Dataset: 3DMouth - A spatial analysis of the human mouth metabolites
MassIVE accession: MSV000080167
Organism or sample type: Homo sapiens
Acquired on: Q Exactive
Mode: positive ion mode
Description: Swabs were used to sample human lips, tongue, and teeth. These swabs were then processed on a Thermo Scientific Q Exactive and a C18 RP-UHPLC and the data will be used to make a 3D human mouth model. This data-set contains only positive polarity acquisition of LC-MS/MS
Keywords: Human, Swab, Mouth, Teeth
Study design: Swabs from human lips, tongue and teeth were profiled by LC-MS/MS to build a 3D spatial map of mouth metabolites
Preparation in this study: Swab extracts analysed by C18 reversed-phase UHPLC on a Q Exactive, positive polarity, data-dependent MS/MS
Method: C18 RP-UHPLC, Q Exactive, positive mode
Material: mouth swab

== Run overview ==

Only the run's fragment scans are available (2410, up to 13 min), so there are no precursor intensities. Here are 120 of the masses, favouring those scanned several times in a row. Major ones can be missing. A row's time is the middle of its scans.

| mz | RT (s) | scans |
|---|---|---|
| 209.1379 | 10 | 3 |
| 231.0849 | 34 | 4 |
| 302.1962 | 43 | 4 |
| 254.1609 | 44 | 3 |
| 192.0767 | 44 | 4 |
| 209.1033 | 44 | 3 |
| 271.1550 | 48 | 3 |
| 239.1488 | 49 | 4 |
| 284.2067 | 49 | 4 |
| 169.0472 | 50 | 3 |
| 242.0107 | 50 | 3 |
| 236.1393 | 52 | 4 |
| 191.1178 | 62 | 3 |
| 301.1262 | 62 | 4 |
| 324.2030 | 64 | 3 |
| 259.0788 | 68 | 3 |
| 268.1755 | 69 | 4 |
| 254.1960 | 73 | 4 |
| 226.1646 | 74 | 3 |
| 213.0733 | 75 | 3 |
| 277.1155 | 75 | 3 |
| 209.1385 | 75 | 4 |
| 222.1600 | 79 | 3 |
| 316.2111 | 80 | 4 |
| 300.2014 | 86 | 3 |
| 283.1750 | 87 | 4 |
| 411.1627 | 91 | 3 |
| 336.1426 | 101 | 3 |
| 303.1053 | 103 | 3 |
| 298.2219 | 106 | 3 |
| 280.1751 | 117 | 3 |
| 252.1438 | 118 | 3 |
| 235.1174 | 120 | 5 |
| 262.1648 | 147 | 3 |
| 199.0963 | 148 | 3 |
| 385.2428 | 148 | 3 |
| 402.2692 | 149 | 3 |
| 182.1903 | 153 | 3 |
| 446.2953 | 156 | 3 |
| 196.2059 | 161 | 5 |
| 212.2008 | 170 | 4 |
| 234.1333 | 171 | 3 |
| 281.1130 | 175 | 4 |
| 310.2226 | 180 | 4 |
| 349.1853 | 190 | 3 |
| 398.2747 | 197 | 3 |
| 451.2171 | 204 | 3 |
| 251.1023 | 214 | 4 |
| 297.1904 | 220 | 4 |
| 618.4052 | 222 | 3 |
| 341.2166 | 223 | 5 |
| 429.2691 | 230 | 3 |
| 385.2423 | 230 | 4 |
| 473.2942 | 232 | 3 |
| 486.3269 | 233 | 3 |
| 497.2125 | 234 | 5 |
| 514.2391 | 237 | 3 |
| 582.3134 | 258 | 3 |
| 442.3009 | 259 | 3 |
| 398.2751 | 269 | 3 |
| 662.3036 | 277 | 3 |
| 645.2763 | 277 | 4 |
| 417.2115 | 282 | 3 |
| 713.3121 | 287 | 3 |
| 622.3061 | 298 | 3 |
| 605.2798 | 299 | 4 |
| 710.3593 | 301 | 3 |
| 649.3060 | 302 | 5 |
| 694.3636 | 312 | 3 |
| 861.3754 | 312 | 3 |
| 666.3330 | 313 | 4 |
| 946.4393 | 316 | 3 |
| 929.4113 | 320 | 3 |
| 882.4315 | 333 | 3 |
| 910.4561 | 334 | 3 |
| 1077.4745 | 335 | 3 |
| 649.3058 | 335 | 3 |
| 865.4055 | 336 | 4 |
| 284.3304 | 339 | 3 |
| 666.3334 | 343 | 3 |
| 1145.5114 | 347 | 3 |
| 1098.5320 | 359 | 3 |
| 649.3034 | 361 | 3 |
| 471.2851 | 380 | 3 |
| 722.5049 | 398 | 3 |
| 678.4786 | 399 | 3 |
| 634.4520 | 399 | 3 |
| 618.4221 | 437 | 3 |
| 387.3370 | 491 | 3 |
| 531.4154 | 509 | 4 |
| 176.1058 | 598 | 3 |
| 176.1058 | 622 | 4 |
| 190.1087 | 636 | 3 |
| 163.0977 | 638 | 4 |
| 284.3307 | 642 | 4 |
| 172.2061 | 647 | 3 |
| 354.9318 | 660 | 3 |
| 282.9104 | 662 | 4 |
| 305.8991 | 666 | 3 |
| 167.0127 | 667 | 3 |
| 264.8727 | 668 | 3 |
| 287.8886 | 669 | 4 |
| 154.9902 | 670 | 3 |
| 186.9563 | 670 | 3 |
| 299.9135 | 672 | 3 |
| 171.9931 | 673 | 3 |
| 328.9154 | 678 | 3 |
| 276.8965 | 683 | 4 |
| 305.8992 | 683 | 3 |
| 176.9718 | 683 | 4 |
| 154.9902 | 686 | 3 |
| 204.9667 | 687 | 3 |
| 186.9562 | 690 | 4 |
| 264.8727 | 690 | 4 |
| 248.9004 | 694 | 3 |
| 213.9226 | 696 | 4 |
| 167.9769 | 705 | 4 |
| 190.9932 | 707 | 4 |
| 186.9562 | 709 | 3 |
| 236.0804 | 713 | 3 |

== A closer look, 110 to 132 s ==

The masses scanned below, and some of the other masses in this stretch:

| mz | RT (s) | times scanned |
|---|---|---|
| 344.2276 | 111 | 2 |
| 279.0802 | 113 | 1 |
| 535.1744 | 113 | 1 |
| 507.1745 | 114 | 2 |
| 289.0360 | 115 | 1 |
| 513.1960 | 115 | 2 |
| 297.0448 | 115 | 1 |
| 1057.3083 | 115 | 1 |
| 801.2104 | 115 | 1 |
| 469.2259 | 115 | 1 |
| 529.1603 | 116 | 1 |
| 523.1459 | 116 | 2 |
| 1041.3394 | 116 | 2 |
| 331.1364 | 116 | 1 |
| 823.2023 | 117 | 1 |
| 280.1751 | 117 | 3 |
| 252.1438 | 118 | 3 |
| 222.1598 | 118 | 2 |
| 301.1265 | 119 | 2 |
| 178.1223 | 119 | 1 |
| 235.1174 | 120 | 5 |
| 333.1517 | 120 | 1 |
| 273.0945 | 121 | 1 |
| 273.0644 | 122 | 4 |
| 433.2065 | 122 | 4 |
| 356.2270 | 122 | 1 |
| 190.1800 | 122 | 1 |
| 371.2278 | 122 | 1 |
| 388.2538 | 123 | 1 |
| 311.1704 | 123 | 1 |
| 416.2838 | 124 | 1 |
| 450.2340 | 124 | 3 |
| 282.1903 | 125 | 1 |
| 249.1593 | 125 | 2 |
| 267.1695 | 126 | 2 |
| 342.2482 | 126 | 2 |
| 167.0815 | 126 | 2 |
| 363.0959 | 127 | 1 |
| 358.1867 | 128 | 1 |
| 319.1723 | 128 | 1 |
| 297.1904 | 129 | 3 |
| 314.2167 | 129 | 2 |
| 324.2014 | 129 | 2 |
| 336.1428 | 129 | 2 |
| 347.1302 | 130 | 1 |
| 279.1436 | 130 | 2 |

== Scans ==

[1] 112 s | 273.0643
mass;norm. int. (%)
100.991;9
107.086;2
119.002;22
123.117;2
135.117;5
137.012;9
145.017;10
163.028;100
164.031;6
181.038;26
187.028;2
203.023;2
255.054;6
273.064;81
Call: Ranked ion formulas (unconfirmed): C9H13N4O4S+, score 0.11.

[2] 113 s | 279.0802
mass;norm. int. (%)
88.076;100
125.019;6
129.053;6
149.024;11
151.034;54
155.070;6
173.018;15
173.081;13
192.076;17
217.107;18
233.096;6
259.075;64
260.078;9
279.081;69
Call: Neutral losses: HF to 259.075. Low-mass fragments fit 88.076 C4H10NO+.

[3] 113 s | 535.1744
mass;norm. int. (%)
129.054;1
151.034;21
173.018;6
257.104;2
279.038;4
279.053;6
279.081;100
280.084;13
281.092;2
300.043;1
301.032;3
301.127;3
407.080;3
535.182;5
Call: Ranked ion formulas (unconfirmed): C25H31N2O9S+, score 0.09.

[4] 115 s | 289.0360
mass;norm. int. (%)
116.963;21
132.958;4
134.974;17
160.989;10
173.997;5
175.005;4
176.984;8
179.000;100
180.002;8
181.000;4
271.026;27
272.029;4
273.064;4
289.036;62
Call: Reads as metal adduct ion. Confidence 0.61.

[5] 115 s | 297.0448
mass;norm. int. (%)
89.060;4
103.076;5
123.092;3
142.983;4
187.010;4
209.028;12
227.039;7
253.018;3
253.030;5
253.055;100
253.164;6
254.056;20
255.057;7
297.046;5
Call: Ranked ion formulas (unconfirmed): C9H13O11+, score 0.86. The first would be C9H12O11 as [M+H]+. Under C9H13O11+: fragments: 253.055 C8H13O9+, 227.039 C6H11O9+, 209.028 C6H9O8+, 103.076 C5H11O2+. Neutral losses: CO2 to 253.055.

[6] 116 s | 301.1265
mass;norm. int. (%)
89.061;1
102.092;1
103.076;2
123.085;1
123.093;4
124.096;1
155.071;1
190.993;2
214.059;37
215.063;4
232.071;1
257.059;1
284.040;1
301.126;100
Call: Ion C13H18N4NaO3+, likely [M+Na]+ of C13H18N4O3; structure open. This ion alone may not settle the call. Confidence 0.81.
Annotated peaks: 103.076: C5H11O2+; 214.059: C9H9N3NaO2+ (C4H9NO lost); 301.126: precursor

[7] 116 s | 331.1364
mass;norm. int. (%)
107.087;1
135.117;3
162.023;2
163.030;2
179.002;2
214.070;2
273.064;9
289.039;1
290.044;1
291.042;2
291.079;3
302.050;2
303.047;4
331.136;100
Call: Tentative composition C13H24NaO8+. This ion alone may not settle the call.

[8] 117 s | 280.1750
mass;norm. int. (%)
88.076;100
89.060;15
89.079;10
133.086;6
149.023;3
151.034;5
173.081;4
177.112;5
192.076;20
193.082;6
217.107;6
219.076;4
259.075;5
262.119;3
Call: Tentative composition C12H26NO6+. This scan alone may not settle the call. Confidence 0.73.
Annotated peaks: 89.060: C4H9O2+; 177.112: C8H17O4+; 217.107: C10H17O5+

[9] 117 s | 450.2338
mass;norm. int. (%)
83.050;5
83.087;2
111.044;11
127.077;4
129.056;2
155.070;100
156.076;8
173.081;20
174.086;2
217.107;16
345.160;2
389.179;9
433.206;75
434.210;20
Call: [M+NH4]+ of C20H32O10, probably 1,4,7,14,17,20-hexaoxacyclohexacosane-8,13,21,26-tetrone, O=C1CCCCC(=O)OCCOCCOC(=O)CCCCC(=O)OCCOCCO1. Confidence 0.74. Class: Carboxylic acids and derivatives.
Ranked candidates for C20H32O10 [M+NH4]+: 1,4,7,14,17,20-hexaoxacyclohexacosane-8,13,21,26-tetrone, O=C1CCCCC(=O)OCCOCCOC(=O)CCCCC(=O)OCCOCCO1 0.74; none of these 0.26
Annotated peaks: 83.050: C5H7O+; 111.044: C6H7O2+; 217.107: C10H17O5+; 389.179: C18H29O9+ (C2H7NO lost); 433.206: C20H33O10+ (NH3 lost)

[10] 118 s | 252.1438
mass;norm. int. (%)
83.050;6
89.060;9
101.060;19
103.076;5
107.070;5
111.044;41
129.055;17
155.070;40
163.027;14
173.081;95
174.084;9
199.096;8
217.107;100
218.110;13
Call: Tentatively 6-[2-(2-hydroxyethoxy)ethoxy]-6-oxohexanoic acid, O=C(O)CCCCC(=O)OCCOCCO or a related isomer (C10H18O6, [M+NH4]+). Confidence 0.52.
Ranked candidates for C10H18O6 [M+NH4]+: 6-[2-(2-hydroxyethoxy)ethoxy]-6-oxohexanoic acid, O=C(O)CCCCC(=O)OCCOCCO 0.41; bis(2-hydroxyethyl) hexanedioate, O=C(CCCCC(=O)OCCO)OCCO 0.22; bis(2-hydroxyethyl) 3-methylpentanedioate, CC(CC(=O)OCCO)CC(=O)OCCO 0.04; none of these 0.33
Annotated peaks: 83.050: C5H7O+; 89.060: C4H9O2+; 101.060: C5H9O2+; 103.076: C5H11O2+; 107.070: C4H11O3+; 111.044: C6H7O2+; 129.055: C6H9O3+; 199.096: C10H15O4+ (2 H2O + NH3 lost); 217.107: C10H17O5+ (H2O + NH3 lost)

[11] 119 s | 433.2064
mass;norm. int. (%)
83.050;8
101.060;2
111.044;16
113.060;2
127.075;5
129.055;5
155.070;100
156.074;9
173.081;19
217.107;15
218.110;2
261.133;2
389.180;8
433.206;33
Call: [M+H]+ of C20H32O10; best candidate, uncertain: 1,4,7,14,17,20-hexaoxacyclohexacosane-8,13,21,26-tetrone, O=C1CCCCC(=O)OCCOCCOC(=O)CCCCC(=O)OCCOCCO1. Confidence 0.67. Class: Carboxylic acids and derivatives.
Ranked candidates for C20H32O10 [M+H]+: 1,4,7,14,17,20-hexaoxacyclohexacosane-8,13,21,26-tetrone, O=C1CCCCC(=O)OCCOCCOC(=O)CCCCC(=O)OCCOCCO1 0.67; none of these 0.33
Annotated peaks: 83.050: C5H7O+; 111.044: C6H7O2+; 127.075: C7H11O2+; 129.055: C6H9O3+; 217.107: C10H17O5+; 389.180: C18H29O9+ (C2H4O lost); 433.206: precursor

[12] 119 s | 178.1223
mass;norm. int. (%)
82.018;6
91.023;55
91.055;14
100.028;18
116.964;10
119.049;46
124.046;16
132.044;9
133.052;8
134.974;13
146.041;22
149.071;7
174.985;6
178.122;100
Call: The ion is C11H16NO+. This scan alone may not settle the call.

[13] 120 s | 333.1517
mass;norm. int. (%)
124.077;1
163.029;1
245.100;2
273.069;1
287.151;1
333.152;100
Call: Tentative composition C13H26NaO8+. This scan alone may not settle the call.

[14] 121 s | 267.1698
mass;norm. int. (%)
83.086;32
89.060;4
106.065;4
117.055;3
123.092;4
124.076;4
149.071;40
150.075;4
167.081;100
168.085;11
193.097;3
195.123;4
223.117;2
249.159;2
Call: Tentative composition C14H23N2O3+. Confidence 0.86.
Annotated peaks: 83.086: C6H11+; 149.071: C8H9N2O+; 167.081: C8H11N2O2+

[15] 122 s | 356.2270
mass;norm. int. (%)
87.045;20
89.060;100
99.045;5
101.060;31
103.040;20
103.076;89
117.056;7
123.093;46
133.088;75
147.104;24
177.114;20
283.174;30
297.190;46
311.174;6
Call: Tentative composition C15H34NO8+. The call may need more than this one scan. Confidence 0.63.
Annotated peaks: 87.045: C4H7O2+; 89.060: C4H9O2+; 99.045: C5H7O2+; 101.060: C5H9O2+; 103.076: C5H11O2+; 117.056: C5H9O3+; 177.114: C11H15NO+•; 283.174: C12H27O7+ (C3H7NO lost); 297.190: C13H29O7+ (C2H5NO lost)

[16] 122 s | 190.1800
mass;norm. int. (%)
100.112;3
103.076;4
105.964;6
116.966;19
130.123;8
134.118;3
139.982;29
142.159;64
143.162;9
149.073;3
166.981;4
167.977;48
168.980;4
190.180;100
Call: Ion C10H24NO2+, likely [M+H]+ of C10H23NO2; structure open.

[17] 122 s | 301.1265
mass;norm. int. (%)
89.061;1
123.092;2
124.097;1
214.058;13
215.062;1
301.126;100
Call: Ion C13H18N4NaO3+, likely [M+Na]+ of C13H18N4O3; structure open. This ion alone may not settle the call. Confidence 0.80.
Annotated peaks: 123.092: C7H11N2+; 214.058: C9H9N3NaO2+ (C4H9NO lost); 301.126: precursor

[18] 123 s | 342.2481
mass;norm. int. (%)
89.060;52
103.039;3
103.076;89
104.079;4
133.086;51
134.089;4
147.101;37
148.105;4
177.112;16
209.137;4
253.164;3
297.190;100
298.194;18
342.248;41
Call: Ion C15H36NO7+, likely [M+NH4]+ of C15H32O7; structure open. This scan alone may not settle the call. Confidence 0.74.
Annotated peaks: 89.060: C4H9O2+; 103.076: C5H11O2+; 147.101: C7H15O3+; 177.112: C8H17O4+; 297.190: C13H29O7+ (C2H7N lost); 342.248: precursor

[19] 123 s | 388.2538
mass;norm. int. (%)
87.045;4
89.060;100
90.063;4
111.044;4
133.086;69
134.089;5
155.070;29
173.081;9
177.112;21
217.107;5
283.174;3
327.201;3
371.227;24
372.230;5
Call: [M+NH4]+ of C16H34O9; best candidate, uncertain: Octaethylene glycol, OCCOCCOCCOCCOCCOCCOCCOCCO. Confidence 0.54. Class: Organooxygen compounds.
Ranked candidates for C16H34O9 [M+NH4]+: Octaethylene glycol, OCCOCCOCCOCCOCCOCCOCCOCCO 0.54; none of these 0.46
Annotated peaks: 87.045: C4H7O2+; 89.060: C4H9O2+; 111.044: C6H7O2+; 177.112: C8H17O4+; 371.227: C16H35O9+ (NH3 lost)

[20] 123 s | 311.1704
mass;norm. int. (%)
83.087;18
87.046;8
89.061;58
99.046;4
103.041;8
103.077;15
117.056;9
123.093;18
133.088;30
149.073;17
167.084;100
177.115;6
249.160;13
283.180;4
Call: The ion is C13H27O8+. This scan alone may not settle the call. Much of the strong signal is not assigned to this ion.

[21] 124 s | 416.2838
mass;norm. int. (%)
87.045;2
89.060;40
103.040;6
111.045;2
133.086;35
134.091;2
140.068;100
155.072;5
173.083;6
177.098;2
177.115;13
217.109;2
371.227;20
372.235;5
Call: Ion C18H42NO9+, likely [M+NH4]+ of C18H38O9; structure open. Confidence 0.76. Class: Organooxygen compounds. This scan alone may not settle the call.
Ranked candidates for C18H38O9 [M+NH4]+: 3,6,9,12,15,18,21,24-octaoxahexacosan-1-ol, CCOCCOCCOCCOCCOCCOCCOCCOCCO 0.30; none of these 0.70
Annotated peaks: 89.060: C4H9O2+; 177.115: C11H15NO+•; 371.227: C16H35O9+ (C2H7N lost)

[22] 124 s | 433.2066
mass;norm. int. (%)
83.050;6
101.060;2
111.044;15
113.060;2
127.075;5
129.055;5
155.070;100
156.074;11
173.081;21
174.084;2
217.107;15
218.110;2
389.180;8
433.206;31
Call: [M+H]+ of C20H32O10; best candidate, uncertain: 1,4,7,14,17,20-hexaoxacyclohexacosane-8,13,21,26-tetrone, O=C1CCCCC(=O)OCCOCCOC(=O)CCCCC(=O)OCCOCCO1. Confidence 0.67. Class: Carboxylic acids and derivatives.
Ranked candidates for C20H32O10 [M+H]+: 1,4,7,14,17,20-hexaoxacyclohexacosane-8,13,21,26-tetrone, O=C1CCCCC(=O)OCCOCCOC(=O)CCCCC(=O)OCCOCCO1 0.67; none of these 0.33
Annotated peaks: 83.050: C5H7O+; 111.044: C6H7O2+; 127.075: C7H11O2+; 129.055: C6H9O3+; 217.107: C10H17O5+; 389.180: C18H29O9+ (C2H4O lost); 433.206: precursor

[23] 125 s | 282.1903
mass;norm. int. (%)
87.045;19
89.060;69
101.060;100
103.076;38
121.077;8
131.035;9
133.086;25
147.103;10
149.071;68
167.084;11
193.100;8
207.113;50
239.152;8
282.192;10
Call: Low-mass fragments fit 89.060 C4H9O2+.

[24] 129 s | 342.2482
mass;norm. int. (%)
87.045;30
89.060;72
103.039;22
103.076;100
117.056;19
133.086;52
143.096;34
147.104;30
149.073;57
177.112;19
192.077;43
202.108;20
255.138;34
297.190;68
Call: Tentative composition C15H36NO7+. This scan alone may not settle the call. Confidence 0.78.
Annotated peaks: 87.045: C4H7O2+; 89.060: C4H9O2+; 103.039: C4H7O3+; 103.076: C5H11O2+; 177.112: C8H17O4+; 297.190: C13H29O7+ (C2H7N lost)

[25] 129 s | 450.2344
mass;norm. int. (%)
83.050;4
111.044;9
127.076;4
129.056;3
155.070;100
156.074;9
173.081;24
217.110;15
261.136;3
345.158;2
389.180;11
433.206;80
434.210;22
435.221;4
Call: [M+NH4]+ of C20H32O10, probably 1,4,7,14,17,20-hexaoxacyclohexacosane-8,13,21,26-tetrone, O=C1CCCCC(=O)OCCOCCOC(=O)CCCCC(=O)OCCOCCO1. Confidence 0.74. Class: Carboxylic acids and derivatives.
Ranked candidates for C20H32O10 [M+NH4]+: 1,4,7,14,17,20-hexaoxacyclohexacosane-8,13,21,26-tetrone, O=C1CCCCC(=O)OCCOCCOC(=O)CCCCC(=O)OCCOCCO1 0.74; none of these 0.26
Annotated peaks: 111.044: C6H7O2+; 217.110: C13H15NO2+•; 389.180: C18H29O9+ (C2H7NO lost); 433.206: C20H33O10+ (NH3 lost)

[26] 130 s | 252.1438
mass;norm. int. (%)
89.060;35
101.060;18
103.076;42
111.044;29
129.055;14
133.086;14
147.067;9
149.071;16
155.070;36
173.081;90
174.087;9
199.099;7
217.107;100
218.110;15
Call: Tentatively 6-[2-(2-hydroxyethoxy)ethoxy]-6-oxohexanoic acid, O=C(O)CCCCC(=O)OCCOCCO or a related isomer (C10H18O6, [M+NH4]+). Confidence 0.52.
Ranked candidates for C10H18O6 [M+NH4]+: 6-[2-(2-hydroxyethoxy)ethoxy]-6-oxohexanoic acid, O=C(O)CCCCC(=O)OCCOCCO 0.41; bis(2-hydroxyethyl) hexanedioate, O=C(CCCCC(=O)OCCO)OCCO 0.22; bis(2-hydroxyethyl) 3-methylpentanedioate, CC(CC(=O)OCCO)CC(=O)OCCO 0.04; none of these 0.33
Annotated peaks: 89.060: C4H9O2+; 101.060: C5H9O2+; 103.076: C5H11O2+; 111.044: C6H7O2+; 129.055: C6H9O3+; 217.107: C10H17O5+ (H2O + NH3 lost)

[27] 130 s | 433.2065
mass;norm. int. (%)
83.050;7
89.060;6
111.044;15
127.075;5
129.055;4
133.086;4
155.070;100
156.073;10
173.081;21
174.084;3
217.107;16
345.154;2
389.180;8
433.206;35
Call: [M+H]+ of C20H32O10; best candidate, uncertain: 1,4,7,14,17,20-hexaoxacyclohexacosane-8,13,21,26-tetrone, O=C1CCCCC(=O)OCCOCCOC(=O)CCCCC(=O)OCCOCCO1. Confidence 0.67. Class: Carboxylic acids and derivatives.
Ranked candidates for C20H32O10 [M+H]+: 1,4,7,14,17,20-hexaoxacyclohexacosane-8,13,21,26-tetrone, O=C1CCCCC(=O)OCCOCCOC(=O)CCCCC(=O)OCCOCCO1 0.67; none of these 0.33
Annotated peaks: 83.050: C5H7O+; 89.060: C4H9O2+; 111.044: C6H7O2+; 127.075: C7H11O2+; 217.107: C10H17O5+; 389.180: C18H29O9+ (C2H4O lost); 433.206: precursor

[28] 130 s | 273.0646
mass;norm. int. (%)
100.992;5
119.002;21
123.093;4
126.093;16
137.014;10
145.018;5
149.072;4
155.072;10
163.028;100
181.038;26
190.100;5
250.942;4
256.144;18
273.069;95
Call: Ranked ion formulas (unconfirmed): C9H13N4O4S+, score 0.21.

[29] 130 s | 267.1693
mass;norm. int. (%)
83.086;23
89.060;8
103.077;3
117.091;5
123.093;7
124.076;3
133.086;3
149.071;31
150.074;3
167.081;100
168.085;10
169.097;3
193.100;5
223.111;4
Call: Tentative composition C14H23N2O3+. Confidence 0.86.
Annotated peaks: 83.086: C6H11+; 117.091: C6H13O2+; 149.071: C8H9N2O+; 167.081: C8H11N2O2+

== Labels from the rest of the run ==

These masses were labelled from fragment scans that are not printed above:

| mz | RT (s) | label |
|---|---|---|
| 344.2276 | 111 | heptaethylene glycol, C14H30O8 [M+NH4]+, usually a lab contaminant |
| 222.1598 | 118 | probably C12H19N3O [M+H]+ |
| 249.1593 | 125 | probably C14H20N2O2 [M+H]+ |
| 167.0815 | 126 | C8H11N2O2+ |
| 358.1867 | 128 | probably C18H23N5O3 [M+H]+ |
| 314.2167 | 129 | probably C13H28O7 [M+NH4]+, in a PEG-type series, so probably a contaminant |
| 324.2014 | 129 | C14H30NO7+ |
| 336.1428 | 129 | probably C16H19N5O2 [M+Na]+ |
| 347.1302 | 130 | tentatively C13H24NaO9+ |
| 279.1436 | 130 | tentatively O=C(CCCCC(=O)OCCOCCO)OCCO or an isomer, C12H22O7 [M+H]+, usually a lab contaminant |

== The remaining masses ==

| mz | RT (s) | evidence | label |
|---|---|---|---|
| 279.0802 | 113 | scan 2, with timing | probably [M+2Na-H]+ of the molecule that gives 252.1438 (C10H18O6), usually a lab contaminant |
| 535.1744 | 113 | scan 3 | unlabelled |
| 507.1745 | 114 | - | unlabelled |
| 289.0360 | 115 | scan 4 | probably a metal adduct ion |
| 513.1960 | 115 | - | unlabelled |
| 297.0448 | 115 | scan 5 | unlabelled |
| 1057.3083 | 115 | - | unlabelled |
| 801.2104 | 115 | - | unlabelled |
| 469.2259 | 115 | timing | probably [2M+H]+ of the molecule that gives 252.1438 (C10H18O6), usually a lab contaminant |
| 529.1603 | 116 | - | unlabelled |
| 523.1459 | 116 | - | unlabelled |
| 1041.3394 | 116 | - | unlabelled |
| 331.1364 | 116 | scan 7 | tentatively C13H24NaO8+ |
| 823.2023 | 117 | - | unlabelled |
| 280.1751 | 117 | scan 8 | tentatively C12H26NO6+ |
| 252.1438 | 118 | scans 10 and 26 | tentatively 6-[2-(2-hydroxyethoxy)ethoxy]-6-oxohexanoic acid or an isomer, C10H18O6 [M+NH4]+, usually a lab contaminant |
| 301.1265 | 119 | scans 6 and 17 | probably C13H18N4O3 [M+Na]+ |
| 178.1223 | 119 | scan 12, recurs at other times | probably C11H16NO+ (perhaps background, or a peak's tail) |
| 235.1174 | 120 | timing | probably [M+H]+ of the molecule that gives 252.1438 (C10H18O6), usually a lab contaminant |
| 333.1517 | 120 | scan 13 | tentatively C13H26NaO8+ |
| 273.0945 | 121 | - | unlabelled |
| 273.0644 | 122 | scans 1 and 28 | unlabelled |
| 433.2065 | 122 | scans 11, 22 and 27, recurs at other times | tentatively 1,4,7,14,17,20-hexaoxacyclohexacosane-8,13,21,26-tetrone, C20H32O10 [M+H]+, usually a lab contaminant (perhaps background, or a peak's tail) |
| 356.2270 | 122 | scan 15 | tentatively C15H34NO8+ |
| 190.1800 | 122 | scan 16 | probably C10H23NO2 [M+H]+ |
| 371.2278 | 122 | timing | probably [M+H]+ of the molecule that gives 388.2538 (tentatively Octaethylene glycol), usually a lab contaminant |
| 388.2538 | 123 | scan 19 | tentatively Octaethylene glycol, C16H34O9 [M+NH4]+, usually a lab contaminant |
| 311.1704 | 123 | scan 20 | probably C13H27O8+ (the spectrum may be mixed) |
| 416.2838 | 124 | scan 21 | probably C18H38O9 [M+NH4]+ |
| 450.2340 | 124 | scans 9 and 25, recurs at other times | likely 1,4,7,14,17,20-hexaoxacyclohexacosane-8,13,21,26-tetrone, C20H32O10 [M+NH4]+, usually a lab contaminant (perhaps background, or a peak's tail) |
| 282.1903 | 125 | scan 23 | unlabelled |
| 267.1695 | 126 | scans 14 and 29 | tentatively C14H23N2O3+ |
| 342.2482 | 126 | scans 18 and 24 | probably C15H32O7 [M+NH4]+, in a PEG-type series, so probably a contaminant |
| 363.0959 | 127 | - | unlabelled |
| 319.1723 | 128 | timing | probably [M+Na]+ of the molecule that gives 314.2167 (C13H28O7), in a PEG-type series, so probably a contaminant |
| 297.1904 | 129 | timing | probably [M+H]+ of the molecule that gives 314.2167 (C13H28O7), in a PEG-type series, so probably a contaminant |

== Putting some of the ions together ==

- At 118 s, 4 masses probably come from one molecule, tentatively 6-[2-(2-hydroxyethoxy)ethoxy]-6-oxohexanoic acid or an isomer (C10H18O6), usually a lab contaminant: 252.1438 [M+NH4]+, 235.1174 [M+H]+, 279.0802 [M+2Na-H]+ and 469.2259 [2M+H]+.
- At 123 s, 2 masses probably come from one molecule, tentatively Octaethylene glycol (C16H34O9), usually a lab contaminant: 388.2538 [M+NH4]+ and 371.2278 [M+H]+.
- At 129 s, 3 masses probably come from one molecule, C13H28O7, in a PEG-type series, so probably a contaminant: 314.2167 [M+NH4]+, 297.1904 [M+H]+ and 319.1723 [M+Na]+.